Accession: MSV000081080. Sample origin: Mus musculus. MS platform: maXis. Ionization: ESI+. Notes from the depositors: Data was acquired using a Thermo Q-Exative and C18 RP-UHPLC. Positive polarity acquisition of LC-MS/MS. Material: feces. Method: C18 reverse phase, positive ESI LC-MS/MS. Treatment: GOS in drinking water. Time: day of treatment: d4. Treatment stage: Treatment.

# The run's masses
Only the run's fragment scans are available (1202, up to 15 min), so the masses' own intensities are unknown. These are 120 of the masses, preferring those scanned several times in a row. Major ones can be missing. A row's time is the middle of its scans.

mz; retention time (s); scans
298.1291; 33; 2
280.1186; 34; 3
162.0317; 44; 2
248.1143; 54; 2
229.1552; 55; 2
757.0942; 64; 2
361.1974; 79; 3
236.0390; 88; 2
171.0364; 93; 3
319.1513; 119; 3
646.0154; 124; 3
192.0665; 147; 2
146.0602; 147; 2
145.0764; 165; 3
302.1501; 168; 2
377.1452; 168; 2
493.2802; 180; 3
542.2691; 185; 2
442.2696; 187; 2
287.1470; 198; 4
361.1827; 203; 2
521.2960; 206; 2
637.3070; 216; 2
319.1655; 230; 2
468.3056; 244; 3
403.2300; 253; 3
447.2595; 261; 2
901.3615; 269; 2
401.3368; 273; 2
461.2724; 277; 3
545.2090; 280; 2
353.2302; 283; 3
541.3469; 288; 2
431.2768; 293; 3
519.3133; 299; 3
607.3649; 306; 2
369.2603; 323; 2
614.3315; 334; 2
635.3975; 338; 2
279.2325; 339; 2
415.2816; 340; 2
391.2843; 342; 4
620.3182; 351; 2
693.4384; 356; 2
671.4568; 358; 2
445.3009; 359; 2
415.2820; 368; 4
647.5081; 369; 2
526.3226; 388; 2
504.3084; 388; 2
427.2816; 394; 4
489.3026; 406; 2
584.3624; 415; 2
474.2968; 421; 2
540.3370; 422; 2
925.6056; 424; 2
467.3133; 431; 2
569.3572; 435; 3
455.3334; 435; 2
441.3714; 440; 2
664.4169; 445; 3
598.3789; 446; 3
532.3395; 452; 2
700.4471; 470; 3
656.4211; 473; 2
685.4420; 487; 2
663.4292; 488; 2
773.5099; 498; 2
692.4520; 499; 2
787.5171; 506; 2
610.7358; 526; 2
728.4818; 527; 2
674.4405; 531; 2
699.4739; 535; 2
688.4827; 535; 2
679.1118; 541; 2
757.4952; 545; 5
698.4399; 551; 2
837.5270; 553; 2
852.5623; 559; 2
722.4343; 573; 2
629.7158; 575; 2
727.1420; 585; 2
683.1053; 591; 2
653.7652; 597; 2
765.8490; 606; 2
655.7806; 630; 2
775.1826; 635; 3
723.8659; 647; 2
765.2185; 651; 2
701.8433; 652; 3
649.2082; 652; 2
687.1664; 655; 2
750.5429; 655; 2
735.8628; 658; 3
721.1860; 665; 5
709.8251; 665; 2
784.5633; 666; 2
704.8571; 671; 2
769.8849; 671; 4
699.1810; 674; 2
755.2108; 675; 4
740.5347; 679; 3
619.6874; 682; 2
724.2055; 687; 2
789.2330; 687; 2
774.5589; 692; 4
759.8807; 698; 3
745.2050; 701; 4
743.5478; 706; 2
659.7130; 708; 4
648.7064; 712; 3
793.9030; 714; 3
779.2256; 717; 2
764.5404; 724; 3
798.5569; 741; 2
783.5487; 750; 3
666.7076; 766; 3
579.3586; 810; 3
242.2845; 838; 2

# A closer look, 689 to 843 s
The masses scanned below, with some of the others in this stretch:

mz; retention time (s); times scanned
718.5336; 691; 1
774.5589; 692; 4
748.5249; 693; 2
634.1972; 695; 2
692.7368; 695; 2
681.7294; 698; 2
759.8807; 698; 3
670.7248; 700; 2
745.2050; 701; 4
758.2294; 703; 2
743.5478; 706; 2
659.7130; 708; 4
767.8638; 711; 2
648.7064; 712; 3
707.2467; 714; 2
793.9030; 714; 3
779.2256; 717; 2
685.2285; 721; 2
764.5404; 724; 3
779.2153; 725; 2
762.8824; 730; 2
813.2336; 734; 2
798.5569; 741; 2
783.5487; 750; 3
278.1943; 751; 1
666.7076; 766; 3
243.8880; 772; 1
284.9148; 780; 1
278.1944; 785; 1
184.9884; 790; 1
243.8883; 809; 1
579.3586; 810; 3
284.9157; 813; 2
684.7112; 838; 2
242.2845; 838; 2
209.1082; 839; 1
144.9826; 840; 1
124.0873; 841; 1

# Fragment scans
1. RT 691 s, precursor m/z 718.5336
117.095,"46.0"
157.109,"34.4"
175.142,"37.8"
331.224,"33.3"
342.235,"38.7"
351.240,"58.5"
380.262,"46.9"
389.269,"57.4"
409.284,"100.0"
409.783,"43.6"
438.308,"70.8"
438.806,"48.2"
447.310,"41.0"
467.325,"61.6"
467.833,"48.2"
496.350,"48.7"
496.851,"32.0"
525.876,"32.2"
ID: Ion formula probably C39H77NO8P+. A better scan would help confirm this.

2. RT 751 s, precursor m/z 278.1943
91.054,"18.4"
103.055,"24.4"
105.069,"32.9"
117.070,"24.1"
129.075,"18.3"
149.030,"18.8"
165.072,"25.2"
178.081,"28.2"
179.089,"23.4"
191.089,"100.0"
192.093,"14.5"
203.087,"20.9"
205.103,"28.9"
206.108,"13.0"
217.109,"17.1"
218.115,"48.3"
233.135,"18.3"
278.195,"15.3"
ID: Ion formula probably C17H28NS+.
Peaks: m/z 278.195 C17H28NS+ (precursor); m/z 233.135 C15H21S+ loss of C2H7N; m/z 205.103 C13H17S+ loss of C4H11N; m/z 191.089 C12H15S+ loss of C5H13N; m/z 179.089 C11H15S+ loss of C6H13N; m/z 178.081 C11H14S+•; m/z 117.070 C9H9+ loss of C8H19NS; m/z 105.069 C8H9+ loss of C9H19NS; m/z 103.055 C8H7+ loss of C9H21NS; m/z 91.054 C7H7+ loss of C10H21NS

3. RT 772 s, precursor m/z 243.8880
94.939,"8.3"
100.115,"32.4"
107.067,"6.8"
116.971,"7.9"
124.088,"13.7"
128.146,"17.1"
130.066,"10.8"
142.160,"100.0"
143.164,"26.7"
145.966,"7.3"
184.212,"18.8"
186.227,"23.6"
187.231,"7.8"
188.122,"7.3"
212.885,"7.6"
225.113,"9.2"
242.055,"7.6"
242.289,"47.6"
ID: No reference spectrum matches. Formula: undetermined.

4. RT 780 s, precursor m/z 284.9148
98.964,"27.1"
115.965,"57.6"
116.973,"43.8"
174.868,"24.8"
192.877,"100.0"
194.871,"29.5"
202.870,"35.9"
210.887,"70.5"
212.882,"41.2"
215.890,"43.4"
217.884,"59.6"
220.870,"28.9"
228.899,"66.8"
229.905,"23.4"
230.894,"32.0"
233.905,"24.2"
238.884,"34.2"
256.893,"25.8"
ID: Likely inorganic or metal-containing ion. A better scan would help confirm this.

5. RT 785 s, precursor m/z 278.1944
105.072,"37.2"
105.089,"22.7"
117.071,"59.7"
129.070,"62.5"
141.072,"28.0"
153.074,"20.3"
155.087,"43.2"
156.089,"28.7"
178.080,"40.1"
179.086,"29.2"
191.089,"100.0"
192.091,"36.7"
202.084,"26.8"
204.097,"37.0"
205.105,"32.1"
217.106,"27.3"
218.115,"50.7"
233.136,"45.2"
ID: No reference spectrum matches. Formula candidates: C17H28NS+, score 0.54. If right, neutral C17H27NS, [M+H]+. Assuming C17H28NS+: assigned product ions: 233.136 C15H21S+, 205.105 C13H17S+, 191.089 C12H15S+, 153.074 C9H13S+, 129.070 C10H9+, 117.071 C9H9+, 105.072 C5H13S+. Precursor loses C2H7N to 233.136.

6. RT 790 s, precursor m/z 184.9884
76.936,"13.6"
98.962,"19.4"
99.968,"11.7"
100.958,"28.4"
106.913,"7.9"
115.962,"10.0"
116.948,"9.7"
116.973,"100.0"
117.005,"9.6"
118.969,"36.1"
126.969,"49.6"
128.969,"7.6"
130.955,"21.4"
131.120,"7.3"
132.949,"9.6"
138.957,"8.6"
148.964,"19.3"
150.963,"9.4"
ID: Likely inorganic or metal-containing ion. A better scan would help confirm this.

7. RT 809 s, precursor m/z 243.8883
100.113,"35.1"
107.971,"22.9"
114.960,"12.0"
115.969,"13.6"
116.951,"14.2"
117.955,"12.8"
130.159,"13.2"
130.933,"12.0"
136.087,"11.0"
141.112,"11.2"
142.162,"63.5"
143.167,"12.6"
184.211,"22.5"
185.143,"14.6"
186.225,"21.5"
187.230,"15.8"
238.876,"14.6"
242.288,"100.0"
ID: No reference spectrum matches. Formula: undetermined.

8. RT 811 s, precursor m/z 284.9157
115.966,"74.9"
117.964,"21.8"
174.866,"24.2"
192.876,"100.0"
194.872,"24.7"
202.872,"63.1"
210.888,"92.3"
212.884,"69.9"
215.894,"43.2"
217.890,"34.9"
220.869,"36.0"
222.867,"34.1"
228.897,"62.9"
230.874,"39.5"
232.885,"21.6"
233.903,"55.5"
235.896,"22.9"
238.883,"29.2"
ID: Likely inorganic or metal-containing ion. A better scan would help confirm this.

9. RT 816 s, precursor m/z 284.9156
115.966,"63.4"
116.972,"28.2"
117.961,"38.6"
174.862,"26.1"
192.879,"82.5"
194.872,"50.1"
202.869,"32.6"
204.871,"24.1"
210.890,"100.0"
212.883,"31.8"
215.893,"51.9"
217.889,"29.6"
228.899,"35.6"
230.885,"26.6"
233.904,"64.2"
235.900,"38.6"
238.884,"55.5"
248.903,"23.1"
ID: Likely inorganic or metal-containing ion. A better scan would help confirm this.

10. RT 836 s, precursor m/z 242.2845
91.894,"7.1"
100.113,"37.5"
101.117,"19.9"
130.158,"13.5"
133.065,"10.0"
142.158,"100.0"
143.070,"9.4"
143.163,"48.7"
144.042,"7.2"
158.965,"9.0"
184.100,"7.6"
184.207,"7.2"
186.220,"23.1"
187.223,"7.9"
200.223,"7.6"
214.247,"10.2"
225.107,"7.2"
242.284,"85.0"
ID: The ion is C16H36N+. A better scan would help confirm this.
Peaks: m/z 242.284 C16H36N+ (precursor); m/z 186.220 C12H28N+ loss of C4H8; m/z 184.207 C12H26N+ loss of C4H10; m/z 142.158 C9H20N+ loss of C7H16; m/z 130.158 C8H20N+ loss of C8H16; m/z 100.113 C6H14N+ loss of C10H22

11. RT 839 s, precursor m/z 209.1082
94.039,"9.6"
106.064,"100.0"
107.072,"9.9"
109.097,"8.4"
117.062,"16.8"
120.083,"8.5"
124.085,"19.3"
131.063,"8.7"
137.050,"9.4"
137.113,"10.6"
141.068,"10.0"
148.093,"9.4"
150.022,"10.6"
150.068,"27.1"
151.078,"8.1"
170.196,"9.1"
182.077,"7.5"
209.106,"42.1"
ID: Likely formula C14H12N2 ([M+H]+, ion C14H13N2+). A better scan would help confirm this.
Peaks: m/z 209.106 C14H13N2+ (precursor); m/z 106.064 C7H8N+ loss of C7H5N
Possible structures for C14H12N2 [M+H]+ (probability): dibenzylidenehydrazine, C(=NN=Cc1ccccc1)c1ccccc1 (0.25); none of these (0.75)

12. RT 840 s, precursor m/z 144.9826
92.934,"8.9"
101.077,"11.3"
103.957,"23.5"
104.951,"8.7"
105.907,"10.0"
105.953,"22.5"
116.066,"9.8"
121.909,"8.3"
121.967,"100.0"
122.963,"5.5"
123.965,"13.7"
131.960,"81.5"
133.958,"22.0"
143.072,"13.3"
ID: Reads as iron adduct ion (FeC3H7NO2+).

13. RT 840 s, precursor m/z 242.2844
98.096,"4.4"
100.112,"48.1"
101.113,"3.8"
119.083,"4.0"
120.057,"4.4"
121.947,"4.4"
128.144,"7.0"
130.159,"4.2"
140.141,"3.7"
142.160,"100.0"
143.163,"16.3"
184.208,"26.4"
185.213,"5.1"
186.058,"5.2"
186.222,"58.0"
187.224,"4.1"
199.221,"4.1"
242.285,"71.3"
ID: The ion is C16H36N+. A better scan would help confirm this.

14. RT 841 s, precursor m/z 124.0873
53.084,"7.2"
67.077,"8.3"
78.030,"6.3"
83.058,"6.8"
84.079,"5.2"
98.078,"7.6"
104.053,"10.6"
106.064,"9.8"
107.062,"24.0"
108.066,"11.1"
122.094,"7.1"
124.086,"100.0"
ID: Likely formula C6H9N3 ([M+H]+, ion C6H10N3+).

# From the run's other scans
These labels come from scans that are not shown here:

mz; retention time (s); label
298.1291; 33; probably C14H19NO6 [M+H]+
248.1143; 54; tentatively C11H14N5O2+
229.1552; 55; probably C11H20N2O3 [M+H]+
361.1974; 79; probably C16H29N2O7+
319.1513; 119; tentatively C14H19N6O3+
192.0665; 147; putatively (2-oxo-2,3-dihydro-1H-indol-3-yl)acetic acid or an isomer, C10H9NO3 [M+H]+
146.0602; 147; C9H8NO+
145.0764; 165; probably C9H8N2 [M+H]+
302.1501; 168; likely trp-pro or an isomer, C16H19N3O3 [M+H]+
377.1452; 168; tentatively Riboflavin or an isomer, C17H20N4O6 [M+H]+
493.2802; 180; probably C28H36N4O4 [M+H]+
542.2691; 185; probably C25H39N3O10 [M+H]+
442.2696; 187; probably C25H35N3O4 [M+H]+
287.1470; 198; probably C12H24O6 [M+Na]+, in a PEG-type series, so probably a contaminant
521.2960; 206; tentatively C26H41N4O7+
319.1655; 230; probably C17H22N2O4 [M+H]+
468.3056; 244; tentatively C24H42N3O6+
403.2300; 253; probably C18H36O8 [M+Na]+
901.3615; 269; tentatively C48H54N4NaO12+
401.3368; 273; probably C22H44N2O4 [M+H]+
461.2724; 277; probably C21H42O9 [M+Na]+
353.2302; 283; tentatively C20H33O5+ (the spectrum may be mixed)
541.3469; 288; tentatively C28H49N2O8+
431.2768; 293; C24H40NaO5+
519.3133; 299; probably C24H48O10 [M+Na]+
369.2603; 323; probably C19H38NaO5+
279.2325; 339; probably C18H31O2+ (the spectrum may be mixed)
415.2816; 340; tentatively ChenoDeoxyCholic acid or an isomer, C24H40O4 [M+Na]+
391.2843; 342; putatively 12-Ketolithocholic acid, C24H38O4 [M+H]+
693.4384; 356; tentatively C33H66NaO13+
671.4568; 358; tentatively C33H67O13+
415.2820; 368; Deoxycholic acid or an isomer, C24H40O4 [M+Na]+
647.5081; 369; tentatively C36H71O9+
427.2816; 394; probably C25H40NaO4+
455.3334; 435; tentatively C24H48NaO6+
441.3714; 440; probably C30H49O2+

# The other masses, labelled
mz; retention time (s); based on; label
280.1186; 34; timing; probably [M+H-H2O]+ of the molecule that gives 298.1291 (C14H19NO6)
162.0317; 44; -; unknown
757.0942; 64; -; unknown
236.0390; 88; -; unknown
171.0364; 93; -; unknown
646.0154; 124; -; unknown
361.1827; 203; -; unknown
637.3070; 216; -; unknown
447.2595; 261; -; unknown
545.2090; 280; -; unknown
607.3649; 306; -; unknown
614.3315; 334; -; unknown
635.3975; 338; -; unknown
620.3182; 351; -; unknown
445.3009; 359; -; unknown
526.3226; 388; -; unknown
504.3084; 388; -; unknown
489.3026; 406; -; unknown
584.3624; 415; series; likely an ethoxylated polymer, in a series 44.026 Da apart in neutral mass
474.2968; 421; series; likely an ethoxylated polymer, in a series 44.026 Da apart in neutral mass
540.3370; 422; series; likely an ethoxylated polymer, in a series 44.026 Da apart in neutral mass
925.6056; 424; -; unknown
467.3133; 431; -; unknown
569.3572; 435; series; likely an ethoxylated polymer, in a series 44.026 Da apart in neutral mass
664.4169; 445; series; likely an ethoxylated polymer, in a series 44.026 Da apart in neutral mass
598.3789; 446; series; likely an ethoxylated polymer, in a series 44.026 Da apart in neutral mass
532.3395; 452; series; likely an ethoxylated polymer, in a series 44.026 Da apart in neutral mass
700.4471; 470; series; likely an ethoxylated polymer, in a series 44.026 Da apart in neutral mass
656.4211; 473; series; likely an ethoxylated polymer, in a series 44.026 Da apart in neutral mass
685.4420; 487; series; likely an ethoxylated polymer, in a series 44.026 Da apart in neutral mass
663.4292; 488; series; likely an ethoxylated polymer, in a series 44.026 Da apart in neutral mass
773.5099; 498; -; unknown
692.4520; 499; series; likely an ethoxylated polymer, in a series 44.026 Da apart in neutral mass
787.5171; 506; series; likely an ethoxylated polymer, in a series 44.026 Da apart in neutral mass
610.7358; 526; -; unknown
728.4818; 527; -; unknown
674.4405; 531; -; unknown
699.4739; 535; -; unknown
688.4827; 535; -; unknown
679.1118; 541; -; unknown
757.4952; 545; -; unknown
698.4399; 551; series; likely an ethoxylated polymer, in a series 44.026 Da apart in neutral mass
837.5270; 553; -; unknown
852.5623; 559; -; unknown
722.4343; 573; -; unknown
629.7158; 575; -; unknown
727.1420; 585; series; likely an ethoxylated polymer, in a series 44.026 Da apart in neutral mass
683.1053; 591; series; likely an ethoxylated polymer, in a series 44.026 Da apart in neutral mass
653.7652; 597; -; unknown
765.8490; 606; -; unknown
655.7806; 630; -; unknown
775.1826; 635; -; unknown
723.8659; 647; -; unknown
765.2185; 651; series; likely an ethoxylated polymer, in a series 44.026 Da apart in neutral mass
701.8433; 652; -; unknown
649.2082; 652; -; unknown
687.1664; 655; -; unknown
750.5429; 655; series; likely an ethoxylated polymer, in a series 44.026 Da apart in neutral mass
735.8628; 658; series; likely an ethoxylated polymer, in a series 44.026 Da apart in neutral mass
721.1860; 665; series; likely an ethoxylated polymer, in a series 44.026 Da apart in neutral mass
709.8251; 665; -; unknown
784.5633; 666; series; likely an ethoxylated polymer, in a series 44.026 Da apart in neutral mass
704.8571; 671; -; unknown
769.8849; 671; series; likely an ethoxylated polymer, in a series 44.026 Da apart in neutral mass
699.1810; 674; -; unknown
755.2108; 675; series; likely an ethoxylated polymer, in a series 44.026 Da apart in neutral mass
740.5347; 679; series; likely an ethoxylated polymer, in a series 44.026 Da apart in neutral mass
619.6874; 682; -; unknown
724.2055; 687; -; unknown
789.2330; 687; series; likely an ethoxylated polymer, in a series 44.026 Da apart in neutral mass
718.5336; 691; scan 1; tentatively C39H77NO8P+
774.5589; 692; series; likely an ethoxylated polymer, in a series 44.026 Da apart in neutral mass
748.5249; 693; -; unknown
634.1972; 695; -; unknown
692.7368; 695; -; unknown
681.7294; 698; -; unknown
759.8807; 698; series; likely an ethoxylated polymer, in a series 44.026 Da apart in neutral mass
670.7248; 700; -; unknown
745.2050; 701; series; likely an ethoxylated polymer, in a series 44.026 Da apart in neutral mass
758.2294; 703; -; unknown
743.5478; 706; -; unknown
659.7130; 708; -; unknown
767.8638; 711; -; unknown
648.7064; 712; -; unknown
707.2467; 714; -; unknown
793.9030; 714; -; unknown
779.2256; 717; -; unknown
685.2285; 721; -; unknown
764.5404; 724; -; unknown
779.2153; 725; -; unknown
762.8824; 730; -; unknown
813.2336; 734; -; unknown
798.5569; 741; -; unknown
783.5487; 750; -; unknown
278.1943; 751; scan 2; tentatively C17H28NS+
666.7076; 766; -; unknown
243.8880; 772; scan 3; unknown
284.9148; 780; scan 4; probably an inorganic or metal-containing ion
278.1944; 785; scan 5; unknown
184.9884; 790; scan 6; probably an inorganic or metal-containing ion
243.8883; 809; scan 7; unknown
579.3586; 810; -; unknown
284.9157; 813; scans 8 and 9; probably an inorganic or metal-containing ion
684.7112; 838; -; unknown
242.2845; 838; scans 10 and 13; probably C16H36N+
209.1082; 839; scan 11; probably C14H12N2 [M+H]+
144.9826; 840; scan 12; probably an iron adduct ion
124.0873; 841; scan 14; probably C6H9N3 [M+H]+

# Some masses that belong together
- At 33 s, 2 masses probably come from one molecule, C14H19NO6: 298.1291 [M+H]+ and 280.1186 [M+H-H2O]+.